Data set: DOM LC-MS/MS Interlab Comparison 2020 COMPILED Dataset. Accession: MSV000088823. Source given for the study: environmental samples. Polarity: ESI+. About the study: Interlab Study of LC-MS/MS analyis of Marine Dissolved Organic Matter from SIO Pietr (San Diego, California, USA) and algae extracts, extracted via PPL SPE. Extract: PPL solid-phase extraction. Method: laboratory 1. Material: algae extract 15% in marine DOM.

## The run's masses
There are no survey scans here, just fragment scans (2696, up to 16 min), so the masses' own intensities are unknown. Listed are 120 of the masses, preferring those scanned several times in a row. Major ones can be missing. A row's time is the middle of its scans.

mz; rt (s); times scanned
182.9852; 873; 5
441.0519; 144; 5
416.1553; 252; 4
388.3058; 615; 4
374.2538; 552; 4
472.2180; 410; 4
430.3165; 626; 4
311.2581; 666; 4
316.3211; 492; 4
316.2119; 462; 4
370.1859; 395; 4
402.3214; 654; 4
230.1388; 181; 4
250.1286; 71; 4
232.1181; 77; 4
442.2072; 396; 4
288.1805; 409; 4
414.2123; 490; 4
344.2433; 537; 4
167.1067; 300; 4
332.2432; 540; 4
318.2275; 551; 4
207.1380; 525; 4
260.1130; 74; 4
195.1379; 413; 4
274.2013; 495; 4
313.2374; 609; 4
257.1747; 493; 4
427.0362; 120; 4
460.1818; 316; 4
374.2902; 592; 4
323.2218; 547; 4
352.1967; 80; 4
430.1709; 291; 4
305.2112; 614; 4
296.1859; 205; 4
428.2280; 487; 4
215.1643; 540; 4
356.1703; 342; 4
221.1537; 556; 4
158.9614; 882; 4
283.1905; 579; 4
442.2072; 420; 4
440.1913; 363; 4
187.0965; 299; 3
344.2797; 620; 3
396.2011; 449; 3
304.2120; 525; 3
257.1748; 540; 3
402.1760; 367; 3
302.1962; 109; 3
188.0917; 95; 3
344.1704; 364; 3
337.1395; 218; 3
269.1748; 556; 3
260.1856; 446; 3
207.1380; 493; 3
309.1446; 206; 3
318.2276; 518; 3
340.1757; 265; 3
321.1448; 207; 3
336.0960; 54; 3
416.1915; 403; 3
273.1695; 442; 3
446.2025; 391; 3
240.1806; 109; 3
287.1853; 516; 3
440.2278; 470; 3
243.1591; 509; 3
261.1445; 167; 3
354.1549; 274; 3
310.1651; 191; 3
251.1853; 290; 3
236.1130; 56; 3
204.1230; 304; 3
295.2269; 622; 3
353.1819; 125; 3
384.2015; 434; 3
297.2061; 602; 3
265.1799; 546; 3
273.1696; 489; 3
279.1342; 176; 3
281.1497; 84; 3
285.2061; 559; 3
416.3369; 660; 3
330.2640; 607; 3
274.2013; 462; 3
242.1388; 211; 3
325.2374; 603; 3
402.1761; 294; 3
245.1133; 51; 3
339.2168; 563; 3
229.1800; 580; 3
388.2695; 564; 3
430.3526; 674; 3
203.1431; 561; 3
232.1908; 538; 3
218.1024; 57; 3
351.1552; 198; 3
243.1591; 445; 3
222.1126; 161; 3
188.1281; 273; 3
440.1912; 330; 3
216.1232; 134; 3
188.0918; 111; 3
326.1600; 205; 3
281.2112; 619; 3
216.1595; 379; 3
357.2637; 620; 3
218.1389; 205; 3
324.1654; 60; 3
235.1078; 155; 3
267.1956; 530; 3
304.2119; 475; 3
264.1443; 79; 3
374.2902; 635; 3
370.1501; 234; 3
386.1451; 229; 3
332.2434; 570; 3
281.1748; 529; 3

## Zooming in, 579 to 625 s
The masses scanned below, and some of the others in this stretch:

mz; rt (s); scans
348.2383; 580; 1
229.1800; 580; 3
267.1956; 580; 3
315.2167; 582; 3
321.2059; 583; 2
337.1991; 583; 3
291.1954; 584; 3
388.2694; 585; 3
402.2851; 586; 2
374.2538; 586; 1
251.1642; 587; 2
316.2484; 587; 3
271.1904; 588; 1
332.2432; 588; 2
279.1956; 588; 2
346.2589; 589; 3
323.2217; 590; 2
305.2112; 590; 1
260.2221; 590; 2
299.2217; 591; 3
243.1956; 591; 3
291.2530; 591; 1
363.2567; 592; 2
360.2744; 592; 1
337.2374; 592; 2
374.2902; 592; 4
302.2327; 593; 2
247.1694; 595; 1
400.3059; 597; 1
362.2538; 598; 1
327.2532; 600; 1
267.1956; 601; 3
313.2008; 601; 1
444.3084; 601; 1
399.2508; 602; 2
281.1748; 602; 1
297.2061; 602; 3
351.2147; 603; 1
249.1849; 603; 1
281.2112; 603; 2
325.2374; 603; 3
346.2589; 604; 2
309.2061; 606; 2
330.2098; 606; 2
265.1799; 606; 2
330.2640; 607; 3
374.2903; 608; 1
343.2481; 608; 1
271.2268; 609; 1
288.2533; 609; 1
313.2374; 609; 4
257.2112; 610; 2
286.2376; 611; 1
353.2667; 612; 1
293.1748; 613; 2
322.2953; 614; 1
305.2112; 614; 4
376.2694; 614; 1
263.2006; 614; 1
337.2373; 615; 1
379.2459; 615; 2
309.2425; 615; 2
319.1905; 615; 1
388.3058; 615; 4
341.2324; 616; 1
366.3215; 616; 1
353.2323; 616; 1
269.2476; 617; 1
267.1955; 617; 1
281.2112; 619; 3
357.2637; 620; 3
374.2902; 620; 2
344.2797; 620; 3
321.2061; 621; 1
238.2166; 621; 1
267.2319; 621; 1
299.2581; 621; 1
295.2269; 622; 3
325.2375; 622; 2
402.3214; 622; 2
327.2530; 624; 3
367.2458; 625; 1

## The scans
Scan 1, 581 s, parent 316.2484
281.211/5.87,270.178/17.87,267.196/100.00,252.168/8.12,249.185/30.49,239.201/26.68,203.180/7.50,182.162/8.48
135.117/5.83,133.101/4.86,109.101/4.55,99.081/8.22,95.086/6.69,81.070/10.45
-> Likely formula C17H30O4 ([M+NH4]+, ion C17H34NO4+). Confidence 0.98.
Assigned peaks:
  281.211 C17H29O3+ (H2O + NH3 lost)
  267.196 C16H27O3+
  249.185 C16H25O2+
  239.201 C15H27O2+ (C2H7NO2 lost)
  203.180 C15H23+
  135.117 C10H15+
  133.101 C10H13+
  109.101 C8H13+
  99.081 C6H11O+
  95.086 C7H11+
  81.070 C6H9+

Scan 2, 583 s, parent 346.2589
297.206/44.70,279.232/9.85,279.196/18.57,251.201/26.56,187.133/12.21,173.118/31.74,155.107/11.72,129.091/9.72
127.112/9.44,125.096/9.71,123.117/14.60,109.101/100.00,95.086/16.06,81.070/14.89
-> Ion formula C18H36NO5+; adduct and structure open. Confidence 0.99.
Assigned peaks:
  297.206 C17H29O4+
  279.196 C17H27O3+
  251.201 C16H27O2+
  187.133 C10H19O3+
  173.118 C9H17O3+
  155.107 C9H15O2+
  129.091 C7H13O2+
  127.112 C8H15O+
  125.096 C8H13O+
  123.117 C9H15+
  109.101 C8H13+
  95.086 C7H11+
  81.070 C6H9+

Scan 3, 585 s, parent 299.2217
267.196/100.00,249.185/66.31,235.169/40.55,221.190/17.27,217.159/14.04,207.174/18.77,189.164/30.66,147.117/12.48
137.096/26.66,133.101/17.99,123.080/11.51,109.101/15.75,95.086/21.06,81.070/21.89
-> Comes out with scan 1, and the two masses fit one molecule, C17H30O4, as [M+NH4]+ there and [M+H]+ here. That would make the ion C17H31O4+.
Assigned peaks:
  267.196 C16H27O3+ (CH4O lost)
  249.185 C16H25O2+
  235.169 C15H23O2+
  221.190 C15H25O+ (C2H6O3 lost)
  217.159 C15H21O+
  207.174 C14H23O+ (C3H8O3 lost)
  189.164 C14H21+
  147.117 C11H15+
  137.096 C9H13O+
  133.101 C10H13+
  123.080 C8H11O+
  109.101 C8H13+
  95.086 C7H11+
  81.070 C6H9+
Chance of each structure for C17H30O4 [M+H]+:
  COC(=O)C=CCCCCCCCCCCCC(=O)OC (in silico): 0.12
  not listed: 0.88

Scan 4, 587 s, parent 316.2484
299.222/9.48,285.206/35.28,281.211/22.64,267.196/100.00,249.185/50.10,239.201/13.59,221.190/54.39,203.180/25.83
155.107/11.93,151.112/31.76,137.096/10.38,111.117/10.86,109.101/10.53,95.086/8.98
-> Ion formula C17H34NO4+; adduct and structure open. Confidence 1.00.
Assigned peaks:
  299.222 C17H31O4+ (NH3 lost)
  285.206 C16H29O4+ (CH5N lost)
  281.211 C17H29O3+ (H2O + NH3 lost)
  267.196 C16H27O3+
  249.185 C16H25O2+
  239.201 C15H27O2+ (C2H7NO2 lost)
  221.190 C15H25O+
  203.180 C15H23+
  155.107 C9H15O2+
  151.112 C10H15O+
  137.096 C9H13O+
  111.117 C8H15+
  109.101 C8H13+
  95.086 C7H11+

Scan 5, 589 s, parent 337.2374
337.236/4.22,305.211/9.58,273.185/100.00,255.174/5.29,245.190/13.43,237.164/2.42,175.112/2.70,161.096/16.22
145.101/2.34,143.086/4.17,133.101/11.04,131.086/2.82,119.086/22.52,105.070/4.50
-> Ion formula C20H33O4+; adduct and structure open. Confidence 1.00.
Assigned peaks:
  337.236 C20H33O4+ (precursor)
  305.211 C19H29O3+ (CH4O lost)
  273.185 C18H25O2+
  255.174 C18H23O+
  245.190 C17H25O+ (C3H8O3 lost)
  161.096 C11H13O+
  143.086 C11H11+
  133.101 C10H13+
  119.086 C9H11+
  105.070 C8H9+

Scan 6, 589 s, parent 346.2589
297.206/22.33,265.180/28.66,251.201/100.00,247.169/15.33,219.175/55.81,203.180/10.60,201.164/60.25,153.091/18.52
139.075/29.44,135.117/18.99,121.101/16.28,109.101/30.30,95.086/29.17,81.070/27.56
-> Ion formula C18H36NO5+; adduct and structure open. Confidence 1.00.
Assigned peaks:
  297.206 C17H29O4+
  265.180 C16H25O3+
  251.201 C16H27O2+
  247.169 C16H23O2+
  219.175 C15H23O+
  203.180 C15H23+
  201.164 C15H21+
  153.091 C9H13O2+
  139.075 C8H11O2+
  135.117 C10H15+
  121.101 C9H13+
  109.101 C8H13+
  95.086 C7H11+
  81.070 C6H9+

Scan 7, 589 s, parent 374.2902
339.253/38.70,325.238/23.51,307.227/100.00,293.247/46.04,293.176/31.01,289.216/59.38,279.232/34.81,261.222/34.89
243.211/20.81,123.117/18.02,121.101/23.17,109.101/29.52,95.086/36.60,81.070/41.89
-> Ion formula C20H40NO5+; adduct and structure open. Confidence 1.00.
Assigned peaks:
  339.253 C20H35O4+ (H2O + NH3 lost)
  325.238 C19H33O4+
  307.227 C19H31O3+
  293.247 C19H33O2+
  289.216 C19H29O2+
  279.232 C18H31O2+
  261.222 C18H29O+
  243.211 C18H27+
  123.117 C9H15+
  121.101 C9H13+
  109.101 C8H13+
  95.086 C7H11+
  81.070 C6H9+

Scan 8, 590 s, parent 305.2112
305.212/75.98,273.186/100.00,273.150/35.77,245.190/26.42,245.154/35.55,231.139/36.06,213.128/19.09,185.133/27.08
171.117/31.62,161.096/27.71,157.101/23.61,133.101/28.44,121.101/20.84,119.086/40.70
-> Ion formula C19H29O3+; adduct and structure open. Confidence 1.00.
Assigned peaks:
  305.212 C19H29O3+ (precursor)
  273.186 C18H25O2+ (CH4O lost)
  245.190 C17H25O+ (C2H4O2 lost)
  245.154 C16H21O2+ (C3H8O lost)
  231.139 C15H19O2+ (C4H10O lost)
  185.133 C14H17+
  171.117 C13H15+
  161.096 C11H13O+
  157.101 C12H13+
  133.101 C10H13+
  121.101 C9H13+
  119.086 C9H11+

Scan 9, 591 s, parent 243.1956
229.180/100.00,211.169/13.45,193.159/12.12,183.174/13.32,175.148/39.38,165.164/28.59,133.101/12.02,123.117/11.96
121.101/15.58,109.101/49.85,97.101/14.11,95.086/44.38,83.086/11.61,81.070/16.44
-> Ion formula C14H27O3+; adduct and structure open. Confidence 1.00.
Assigned peaks:
  229.180 C13H25O3+ (CH2 lost)
  211.169 C13H23O2+ (CH4O lost)
  193.159 C13H21O+
  183.174 C12H23O+ (C2H4O2 lost)
  175.148 C13H19+
  165.164 C12H21+ (C2H6O3 lost)
  133.101 C10H13+
  123.117 C9H15+
  121.101 C9H13+
  109.101 C8H13+
  97.101 C7H13+
  95.086 C7H11+
  83.086 C6H11+
  81.070 C6H9+

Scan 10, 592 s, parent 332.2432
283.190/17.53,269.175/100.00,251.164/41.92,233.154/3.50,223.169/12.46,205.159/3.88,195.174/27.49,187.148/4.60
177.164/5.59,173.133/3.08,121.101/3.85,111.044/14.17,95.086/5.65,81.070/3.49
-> Ion formula C17H34NO5+; adduct and structure open. Confidence 1.00.
Assigned peaks:
  283.190 C16H27O4+
  269.175 C15H25O4+
  251.164 C15H23O3+
  223.169 C14H23O2+
  195.174 C13H23O+
  187.148 C14H19+
  177.164 C13H21+
  111.044 C6H7O2+
  95.086 C7H11+

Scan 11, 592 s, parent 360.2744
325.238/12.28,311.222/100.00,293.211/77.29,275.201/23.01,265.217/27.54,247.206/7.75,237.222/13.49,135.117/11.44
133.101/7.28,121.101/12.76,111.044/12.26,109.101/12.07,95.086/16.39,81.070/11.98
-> Ion formula C19H38NO5+; adduct and structure open. Confidence 1.00.
Assigned peaks:
  325.238 C19H33O4+ (H2O + NH3 lost)
  311.222 C18H31O4+
  293.211 C18H29O3+
  275.201 C18H27O2+
  265.217 C17H29O2+
  247.206 C17H27O+
  237.222 C16H29O+
  135.117 C10H15+
  133.101 C10H13+
  121.101 C9H13+
  111.044 C6H7O2+
  109.101 C8H13+
  95.086 C7H11+
  81.070 C6H9+

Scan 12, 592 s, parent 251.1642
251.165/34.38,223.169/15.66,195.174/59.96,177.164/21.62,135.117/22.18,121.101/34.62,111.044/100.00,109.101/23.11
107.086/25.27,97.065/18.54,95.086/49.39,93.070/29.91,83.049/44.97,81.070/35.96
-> Ion formula C15H23O3+; adduct and structure open. Confidence 1.00.
Assigned peaks:
  251.165 C15H23O3+ (precursor)
  223.169 C14H23O2+ (CO lost)
  195.174 C13H23O+ (C2O2 lost)
  177.164 C13H21+ (C2H2O3 lost)
  135.117 C10H15+
  121.101 C9H13+
  111.044 C6H7O2+
  109.101 C8H13+
  107.086 C8H11+
  97.065 C6H9O+
  95.086 C7H11+
  93.070 C7H9+
  83.049 C5H7O+
  81.070 C6H9+

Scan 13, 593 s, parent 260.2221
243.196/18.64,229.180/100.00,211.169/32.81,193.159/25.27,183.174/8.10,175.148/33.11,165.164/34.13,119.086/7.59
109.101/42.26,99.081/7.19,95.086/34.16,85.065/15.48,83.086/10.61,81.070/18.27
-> Ion formula C14H30NO3+; adduct and structure open. Confidence 1.00.
Assigned peaks:
  243.196 C14H27O3+ (NH3 lost)
  229.180 C13H25O3+ (CH5N lost)
  211.169 C13H23O2+
  193.159 C13H21O+
  183.174 C12H23O+ (C2H7NO2 lost)
  175.148 C13H19+
  165.164 C12H21+
  119.086 C9H11+
  109.101 C8H13+
  99.081 C6H11O+
  95.086 C7H11+
  85.065 C5H9O+
  83.086 C6H11+
  81.070 C6H9+

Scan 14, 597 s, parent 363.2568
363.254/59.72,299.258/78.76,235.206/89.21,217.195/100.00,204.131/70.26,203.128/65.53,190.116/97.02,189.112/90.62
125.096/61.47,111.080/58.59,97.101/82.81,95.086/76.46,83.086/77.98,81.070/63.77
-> Ion formula C18H36NO6+; adduct and structure open. What was isolated is the M+1 isotope of that ion. Confidence 0.92.

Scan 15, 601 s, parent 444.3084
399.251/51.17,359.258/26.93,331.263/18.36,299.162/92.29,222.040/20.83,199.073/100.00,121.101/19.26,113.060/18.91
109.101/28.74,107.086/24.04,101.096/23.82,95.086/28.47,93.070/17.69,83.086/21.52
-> Likely formula C20H43O7P ([M+NH4]+, ion C20H47NO7P+). This scan alone may not settle the call. Confidence 0.79.
Assigned peaks:
  399.251 C18H40O7P+ (C2H7N lost)
  299.162 C12H28O6P+
  199.073 C6H16O5P+
  121.101 C9H13+
  113.060 C6H9O2+
  109.101 C8H13+
  107.086 C8H11+
  101.096 C6H13O+
  95.086 C7H11+
  93.070 C7H9+
  83.086 C6H11+

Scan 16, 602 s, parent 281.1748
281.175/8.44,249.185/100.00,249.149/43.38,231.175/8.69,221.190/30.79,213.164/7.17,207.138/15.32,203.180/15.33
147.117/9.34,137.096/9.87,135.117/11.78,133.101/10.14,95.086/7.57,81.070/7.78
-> Ion formula C16H25O4+; adduct and structure open. Confidence 1.00.
Assigned peaks:
  281.175 C16H25O4+ (precursor)
  249.149 C15H21O3+ (CH4O lost)
  207.138 C13H19O2+ (C3H6O2 lost)
  203.180 C15H23+ (CH2O4 lost)
  147.117 C11H15+
  137.096 C9H13O+
  135.117 C10H15+
  133.101 C10H13+
  95.086 C7H11+
  81.070 C6H9+

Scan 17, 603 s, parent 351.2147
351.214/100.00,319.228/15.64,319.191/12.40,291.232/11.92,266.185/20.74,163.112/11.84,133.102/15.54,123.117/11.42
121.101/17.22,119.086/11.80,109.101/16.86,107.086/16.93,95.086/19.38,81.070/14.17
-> Likely formula C18H32O5 ([M+Na]+, ion C18H32NaO5+). Another ion of the same compound would help confirm this. Confidence 0.82.
Assigned peaks:
  351.214 C18H32NaO5+ (precursor)
  163.112 C11H15O+
  133.102 C10H13+
  123.117 C9H15+
  121.101 C9H13+
  119.086 C9H11+
  109.101 C8H13+
  107.086 C8H11+
  95.086 C7H11+
  81.070 C6H9+

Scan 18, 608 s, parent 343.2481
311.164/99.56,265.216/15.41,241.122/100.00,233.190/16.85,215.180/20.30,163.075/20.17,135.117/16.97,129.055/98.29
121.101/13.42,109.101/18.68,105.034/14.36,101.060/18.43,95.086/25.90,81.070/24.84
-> Likely formula C19H34O5 ([M+H]+, ion C19H35O5+). This scan alone may not settle the call. Confidence 0.78.
Assigned peaks:
  265.216 C17H29O2+ (C2H6O3 lost)
  233.190 C16H25O+
  215.180 C16H23+
  163.075 C10H11O2+
  135.117 C10H15+
  129.055 C6H9O3+
  121.101 C9H13+
  109.101 C8H13+
  105.034 C7H5O+
  101.060 C5H9O2+
  95.086 C7H11+
  81.070 C6H9+

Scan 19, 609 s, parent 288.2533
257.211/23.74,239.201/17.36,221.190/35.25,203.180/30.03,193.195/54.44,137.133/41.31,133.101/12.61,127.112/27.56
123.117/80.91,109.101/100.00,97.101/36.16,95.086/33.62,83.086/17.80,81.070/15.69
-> Ion formula C16H34NO3+; adduct and structure open. Confidence 1.00.
Assigned peaks:
  257.211 C15H29O3+ (CH5N lost)
  239.201 C15H27O2+
  221.190 C15H25O+
  203.180 C15H23+
  193.195 C14H25+
  137.133 C10H17+
  133.101 C10H13+
  127.112 C8H15O+
  123.117 C9H15+
  109.101 C8H13+
  97.101 C7H13+
  95.086 C7H11+
  83.086 C6H11+
  81.070 C6H9+

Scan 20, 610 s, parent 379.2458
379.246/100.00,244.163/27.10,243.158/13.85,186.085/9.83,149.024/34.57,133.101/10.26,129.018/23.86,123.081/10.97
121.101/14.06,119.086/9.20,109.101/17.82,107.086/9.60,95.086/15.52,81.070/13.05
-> Tentative composition C20H36NaO5+. Another ion of the same compound would help confirm this. Confidence 0.82.
Assigned peaks:
  379.246 C20H36NaO5+ (precursor)
  243.158 C11H24NaO4+
  133.101 C10H13+
  129.018 C5H5O4+
  123.081 C8H11O+
  121.101 C9H13+
  119.086 C9H11+
  109.101 C8H13+
  107.086 C8H11+
  95.086 C7H11+
  81.070 C6H9+

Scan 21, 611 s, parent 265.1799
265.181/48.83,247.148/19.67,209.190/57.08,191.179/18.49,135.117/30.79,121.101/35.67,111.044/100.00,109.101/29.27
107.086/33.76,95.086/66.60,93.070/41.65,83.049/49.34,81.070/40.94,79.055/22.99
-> Ion formula C16H25O3+; adduct and structure open. Confidence 0.99.
Assigned peaks:
  265.181 C16H25O3+ (precursor)
  209.190 C14H25O+ (C2O2 lost)
  191.179 C14H23+ (C2H2O3 lost)
  135.117 C10H15+
  121.101 C9H13+
  111.044 C6H7O2+
  109.101 C8H13+
  107.086 C8H11+
  95.086 C7H11+
  93.070 C7H9+
  83.049 C5H7O+
  81.070 C6H9+
  79.055 C6H7+

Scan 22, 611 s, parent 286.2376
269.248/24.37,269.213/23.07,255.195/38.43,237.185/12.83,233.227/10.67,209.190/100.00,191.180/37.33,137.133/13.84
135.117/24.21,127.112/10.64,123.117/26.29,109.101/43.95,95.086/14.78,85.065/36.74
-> Ion formula C16H32NO3+; adduct and structure open. Confidence 1.00.
Assigned peaks:
  255.195 C15H27O3+ (CH5N lost)
  237.185 C15H25O2+
  209.190 C14H25O+ (C2H7NO2 lost)
  191.180 C14H23+
  137.133 C10H17+
  135.117 C10H15+
  127.112 C8H15O+
  123.117 C9H15+
  109.101 C8H13+
  95.086 C7H11+
  85.065 C5H9O+

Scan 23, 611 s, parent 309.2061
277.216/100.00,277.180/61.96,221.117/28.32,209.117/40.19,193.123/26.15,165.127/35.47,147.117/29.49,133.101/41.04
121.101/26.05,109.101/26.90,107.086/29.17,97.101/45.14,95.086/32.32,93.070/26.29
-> Ion formula C18H29O4+; adduct and structure open. Confidence 0.99.
Assigned peaks:
  277.180 C17H25O3+ (CH4O lost)
  221.117 C13H17O3+ (C5H12O lost)
  209.117 C12H17O3+
  193.123 C12H17O2+
  165.127 C11H17O+
  147.117 C11H15+
  133.101 C10H13+
  121.101 C9H13+
  109.101 C8H13+
  107.086 C8H11+
  97.101 C7H13+
  95.086 C7H11+
  93.070 C7H9+

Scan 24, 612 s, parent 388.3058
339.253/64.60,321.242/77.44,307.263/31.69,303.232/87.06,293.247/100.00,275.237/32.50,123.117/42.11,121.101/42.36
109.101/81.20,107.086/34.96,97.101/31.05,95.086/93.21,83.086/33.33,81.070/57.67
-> Ion formula C21H42NO5+; adduct and structure open. Confidence 1.00.
Assigned peaks:
  339.253 C20H35O4+
  321.242 C20H33O3+
  307.263 C20H35O2+
  303.232 C20H31O2+
  293.247 C19H33O2+
  275.237 C19H31O+
  123.117 C9H15+
  121.101 C9H13+
  109.101 C8H13+
  107.086 C8H11+
  97.101 C7H13+
  95.086 C7H11+
  83.086 C6H11+
  81.070 C6H9+

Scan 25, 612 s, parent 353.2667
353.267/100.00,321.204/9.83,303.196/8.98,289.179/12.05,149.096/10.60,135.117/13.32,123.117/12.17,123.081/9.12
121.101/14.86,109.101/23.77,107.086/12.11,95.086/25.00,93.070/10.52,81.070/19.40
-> By mass alone: 149.096 C10H13O+, 135.117 C10H15+, 123.117 C9H15+, 123.081 C8H11O+, 121.101 C9H13+, 109.101 C8H13+, 107.086 C8H11+, 95.086 C7H11+, 93.070 C7H9+, 81.070 C6H9+.

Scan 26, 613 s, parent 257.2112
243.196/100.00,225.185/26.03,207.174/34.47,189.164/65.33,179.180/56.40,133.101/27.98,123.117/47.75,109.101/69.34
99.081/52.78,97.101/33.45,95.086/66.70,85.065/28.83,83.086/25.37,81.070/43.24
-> Ion formula C15H29O3+; adduct and structure open. Confidence 1.00.
Assigned peaks:
  243.196 C14H27O3+ (CH2 lost)
  225.185 C14H25O2+ (CH4O lost)
  207.174 C14H23O+
  189.164 C14H21+
  179.180 C13H23+ (C2H6O3 lost)
  133.101 C10H13+
  123.117 C9H15+
  109.101 C8H13+
  99.081 C6H11O+
  97.101 C7H13+
  95.086 C7H11+
  85.065 C5H9O+
  83.086 C6H11+
  81.070 C6H9+

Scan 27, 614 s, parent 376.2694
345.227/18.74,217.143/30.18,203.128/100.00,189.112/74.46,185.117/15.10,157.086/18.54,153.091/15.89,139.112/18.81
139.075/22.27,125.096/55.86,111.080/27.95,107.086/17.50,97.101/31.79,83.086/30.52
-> Ion formula C19H38NO6+; adduct and structure open. Confidence 1.00.
Assigned peaks:
  345.227 C18H33O6+ (CH5N lost)
  217.143 C11H21O4+
  203.128 C10H19O4+
  189.112 C9H17O4+
  185.117 C10H17O3+
  157.086 C8H13O3+
  153.091 C9H13O2+
  139.112 C9H15O+
  139.075 C8H11O2+
  125.096 C8H13O+
  111.080 C7H11O+
  107.086 C8H11+
  97.101 C7H13+
  83.086 C6H11+

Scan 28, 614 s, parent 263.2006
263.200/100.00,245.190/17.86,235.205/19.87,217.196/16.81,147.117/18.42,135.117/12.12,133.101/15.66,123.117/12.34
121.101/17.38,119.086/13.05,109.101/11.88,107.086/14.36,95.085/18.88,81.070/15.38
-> Ion formula C17H27O2+; adduct and structure open. Confidence 1.00.
Assigned peaks:
  263.200 C17H27O2+ (precursor)
  245.190 C17H25O+ (H2O lost)
  235.205 C16H27O+ (CO lost)
  217.196 C16H25+ (CH2O2 lost)
  147.117 C11H15+
  135.117 C10H15+
  133.101 C10H13+
  123.117 C9H15+
  121.101 C9H13+
  119.086 C9H11+
  109.101 C8H13+
  107.086 C8H11+
  95.085 C7H11+
  81.070 C6H9+

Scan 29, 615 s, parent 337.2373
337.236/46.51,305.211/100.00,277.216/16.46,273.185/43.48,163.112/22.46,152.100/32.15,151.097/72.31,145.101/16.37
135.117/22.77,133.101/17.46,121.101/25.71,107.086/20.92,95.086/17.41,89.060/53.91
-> Ion formula C20H33O4+; adduct and structure open. Confidence 1.00.
Assigned peaks:
  337.236 C20H33O4+ (precursor)
  305.211 C19H29O3+ (CH4O lost)
  277.216 C18H29O2+ (C2H4O2 lost)
  273.185 C18H25O2+
  163.112 C11H15O+
  151.097 C6H15O4+
  145.101 C11H13+
  135.117 C10H15+
  133.101 C10H13+
  121.101 C9H13+
  107.086 C8H11+
  95.086 C7H11+

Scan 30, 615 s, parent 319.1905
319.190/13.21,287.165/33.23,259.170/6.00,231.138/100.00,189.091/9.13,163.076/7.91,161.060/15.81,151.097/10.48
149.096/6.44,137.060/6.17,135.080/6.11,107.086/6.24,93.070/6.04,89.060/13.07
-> Ion formula C19H27O4+; adduct and structure open. Confidence 1.00.
Assigned peaks:
  319.190 C19H27O4+ (precursor)
  287.165 C18H23O3+ (CH4O lost)
  259.170 C17H23O2+ (C2H4O2 lost)
  231.138 C15H19O2+ (C4H8O2 lost)
  189.091 C12H13O2+
  163.076 C10H11O2+
  161.060 C10H9O2+
  151.097 C6H15O4+
  149.096 C10H13O+
  137.060 C8H9O2+
  135.080 C9H11O+
  107.086 C8H11+
  93.070 C7H9+

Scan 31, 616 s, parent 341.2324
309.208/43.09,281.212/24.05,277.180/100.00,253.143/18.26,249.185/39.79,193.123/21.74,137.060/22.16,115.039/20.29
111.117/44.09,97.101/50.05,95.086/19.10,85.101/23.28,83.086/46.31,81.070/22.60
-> Likely formula C19H32O5 ([M+H]+, ion C19H33O5+). Confidence 0.86.
Assigned peaks:
  281.212 C17H29O3+ (C2H4O2 lost)
  277.180 C17H25O3+
  253.143 C14H21O4+ (C5H12O lost)
  249.185 C16H25O2+ (C3H8O3 lost)
  193.123 C12H17O2+
  137.060 C8H9O2+
  115.039 C5H7O3+
  111.117 C8H15+
  97.101 C7H13+
  95.086 C7H11+
  85.101 C6H13+
  83.086 C6H11+
  81.070 C6H9+

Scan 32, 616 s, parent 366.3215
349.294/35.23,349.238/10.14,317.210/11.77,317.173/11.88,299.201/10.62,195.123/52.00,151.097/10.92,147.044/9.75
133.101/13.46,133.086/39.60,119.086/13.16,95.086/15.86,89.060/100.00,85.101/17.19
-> Likely formula C19H40O5 ([M+NH4]+, ion C19H44NO5+). Confidence 0.90. Likely class: Organooxygen compounds.
Assigned peaks:
  195.123 C8H19O5+
  151.097 C6H15O4+
  133.101 C10H13+
  119.086 C9H11+
  95.086 C7H11+
  85.101 C6H13+
Chance of each structure for C19H40O5 [M+NH4]+:
  2-[2-[2-(2-undecoxyethoxy)ethoxy]ethoxy]ethanol, CCCCCCCCCCCOCCOCCOCCOCCO: 0.25
  not listed: 0.75

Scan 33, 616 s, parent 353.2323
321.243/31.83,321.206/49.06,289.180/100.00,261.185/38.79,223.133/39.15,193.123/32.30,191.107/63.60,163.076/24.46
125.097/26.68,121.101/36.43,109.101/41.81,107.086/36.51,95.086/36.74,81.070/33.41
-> Ion formula C20H33O5+; adduct and structure open. Confidence 1.00.
Assigned peaks:
  321.206 C19H29O4+ (CH4O lost)
  289.180 C18H25O3+
  261.185 C17H25O2+ (C3H8O3 lost)
  223.133 C13H19O3+
  193.123 C12H17O2+
  191.107 C12H15O2+
  163.076 C10H11O2+
  125.097 C8H13O+
  121.101 C9H13+
  109.101 C8H13+
  107.086 C8H11+
  95.086 C7H11+
  81.070 C6H9+

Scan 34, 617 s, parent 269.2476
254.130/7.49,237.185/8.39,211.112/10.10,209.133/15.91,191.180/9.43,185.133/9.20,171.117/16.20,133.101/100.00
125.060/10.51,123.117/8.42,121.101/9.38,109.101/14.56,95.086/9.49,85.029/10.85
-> Likely formula C17H32O2 ([M+H]+, ion C17H33O2+). Confidence 0.92.
Assigned peaks:
  191.180 C14H23+
  133.101 C10H13+
  123.117 C9H15+
  121.101 C9H13+
  109.101 C8H13+
  95.086 C7H11+
  85.029 C4H5O2+

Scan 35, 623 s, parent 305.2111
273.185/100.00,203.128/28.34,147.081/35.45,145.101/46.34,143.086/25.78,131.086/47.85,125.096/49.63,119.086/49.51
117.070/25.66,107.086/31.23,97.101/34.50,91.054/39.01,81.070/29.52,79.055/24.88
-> Ion formula C19H29O3+; adduct and structure open. Confidence 1.00.
Assigned peaks:
  273.185 C18H25O2+ (CH4O lost)
  147.081 C10H11O+
  145.101 C11H13+
  143.086 C11H11+
  131.086 C10H11+
  125.096 C8H13O+
  119.086 C9H11+
  117.070 C9H9+
  107.086 C8H11+
  97.101 C7H13+
  91.054 C7H7+
  81.070 C6H9+
  79.055 C6H7+
Chance of each structure for C19H28O3 [M+H]+:
  CCC=CC=C1C(=O)C=CC1CCCCCCCC(=O)OC: 0.21
  not listed: 0.79

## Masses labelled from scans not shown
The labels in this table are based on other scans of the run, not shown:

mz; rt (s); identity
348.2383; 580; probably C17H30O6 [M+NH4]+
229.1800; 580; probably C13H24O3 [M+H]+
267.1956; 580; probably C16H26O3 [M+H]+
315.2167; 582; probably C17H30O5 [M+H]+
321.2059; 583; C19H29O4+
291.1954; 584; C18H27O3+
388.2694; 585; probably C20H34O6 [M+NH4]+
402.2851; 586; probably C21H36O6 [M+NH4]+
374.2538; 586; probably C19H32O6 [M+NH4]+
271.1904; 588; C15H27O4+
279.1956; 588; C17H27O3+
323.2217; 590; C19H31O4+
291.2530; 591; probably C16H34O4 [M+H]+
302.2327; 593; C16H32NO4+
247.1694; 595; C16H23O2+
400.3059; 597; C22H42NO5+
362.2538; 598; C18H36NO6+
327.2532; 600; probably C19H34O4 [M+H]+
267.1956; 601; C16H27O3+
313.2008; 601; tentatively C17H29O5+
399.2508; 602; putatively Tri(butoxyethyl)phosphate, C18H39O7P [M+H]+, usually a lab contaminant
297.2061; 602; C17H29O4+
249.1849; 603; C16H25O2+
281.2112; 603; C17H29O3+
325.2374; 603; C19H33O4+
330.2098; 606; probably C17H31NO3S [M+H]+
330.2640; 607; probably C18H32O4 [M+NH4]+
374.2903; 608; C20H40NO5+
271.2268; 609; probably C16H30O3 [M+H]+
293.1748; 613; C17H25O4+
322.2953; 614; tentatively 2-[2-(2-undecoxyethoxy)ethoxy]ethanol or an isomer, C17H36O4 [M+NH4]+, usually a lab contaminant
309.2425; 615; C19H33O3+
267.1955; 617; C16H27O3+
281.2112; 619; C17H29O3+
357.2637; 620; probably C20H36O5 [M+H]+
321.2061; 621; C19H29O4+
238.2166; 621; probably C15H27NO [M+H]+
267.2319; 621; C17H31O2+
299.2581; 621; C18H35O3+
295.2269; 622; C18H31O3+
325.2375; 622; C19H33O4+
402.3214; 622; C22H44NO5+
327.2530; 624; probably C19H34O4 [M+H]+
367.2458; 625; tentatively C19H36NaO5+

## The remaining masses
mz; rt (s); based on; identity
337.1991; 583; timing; probably [M+Na]+ of the molecule that gives 315.2167 (C17H30O5)
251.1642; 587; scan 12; C15H23O3+
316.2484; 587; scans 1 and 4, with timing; probably [M+NH4]+ of the molecule that gives 299.2217 (C17H30O4)
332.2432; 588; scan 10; C17H34NO5+
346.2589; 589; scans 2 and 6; C18H36NO5+
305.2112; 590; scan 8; C19H29O3+
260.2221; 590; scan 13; C14H30NO3+
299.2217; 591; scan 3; probably C17H30O4 [M+H]+
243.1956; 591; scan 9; C14H27O3+
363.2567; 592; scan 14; perhaps an isotope peak of C18H36NO6+
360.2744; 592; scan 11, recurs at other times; C19H38NO5+ (perhaps background, or a peak's tail)
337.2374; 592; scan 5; C20H33O4+
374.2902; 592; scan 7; C20H40NO5+
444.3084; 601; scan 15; probably C20H43O7P [M+NH4]+
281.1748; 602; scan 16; C16H25O4+
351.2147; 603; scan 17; probably C18H32O5 [M+Na]+
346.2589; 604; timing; probably [M+NH4]+ of the molecule that gives 351.2147 (C18H32O5)
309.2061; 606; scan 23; C18H29O4+, in a PEG-type series, so probably a contaminant
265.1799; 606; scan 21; C16H25O3+, in a PEG-type series, so probably a contaminant
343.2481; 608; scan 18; probably C19H34O5 [M+H]+
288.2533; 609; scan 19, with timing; probably [M+NH4]+ of the molecule that gives 271.2268 (C16H30O3)
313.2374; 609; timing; probably [M+H]+ of the molecule that gives 330.2640 (C18H32O4)
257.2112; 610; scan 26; C15H29O3+
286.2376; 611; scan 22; C16H32NO3+
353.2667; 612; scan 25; unassigned
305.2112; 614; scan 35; C19H29O3+
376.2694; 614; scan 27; C19H38NO6+
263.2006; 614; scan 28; C17H27O2+
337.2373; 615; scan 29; C20H33O4+
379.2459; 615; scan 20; tentatively C20H36NaO5+
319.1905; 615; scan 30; C19H27O4+
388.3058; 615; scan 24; C21H42NO5+
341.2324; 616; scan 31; probably C19H32O5 [M+H]+
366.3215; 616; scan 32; probably C19H40O5 [M+NH4]+
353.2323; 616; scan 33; C20H33O5+, in a PEG-type series, so probably a contaminant
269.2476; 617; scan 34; probably C17H32O2 [M+H]+
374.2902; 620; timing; probably [M+NH4]+ of the molecule that gives 357.2637 (C20H36O5)
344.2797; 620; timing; probably [M+NH4]+ of the molecule that gives 327.2530 (C19H34O4)

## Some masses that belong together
- At 582 s, 2 masses probably come from one molecule, C17H30O5: 315.2167 [M+H]+ and 337.1991 [M+Na]+.
- At 591 s, 2 masses probably come from one molecule, C17H30O4: 299.2217 [M+H]+ and 316.2484 [M+NH4]+.
- At 603 s, 2 masses probably come from one molecule, C18H32O5: 351.2147 [M+Na]+ and 346.2589 [M+NH4]+.
- At 607 s, 2 masses probably come from one molecule, C18H32O4: 330.2640 [M+NH4]+ and 313.2374 [M+H]+.
- At 609 s, 2 masses probably come from one molecule, C16H30O3: 271.2268 [M+H]+ and 288.2533 [M+NH4]+.
- At 620 s, 2 masses probably come from one molecule, C20H36O5: 357.2637 [M+H]+ and 374.2902 [M+NH4]+.
- At 624 s, 2 masses probably come from one molecule, C19H34O4: 327.2530 [M+H]+ and 344.2797 [M+NH4]+.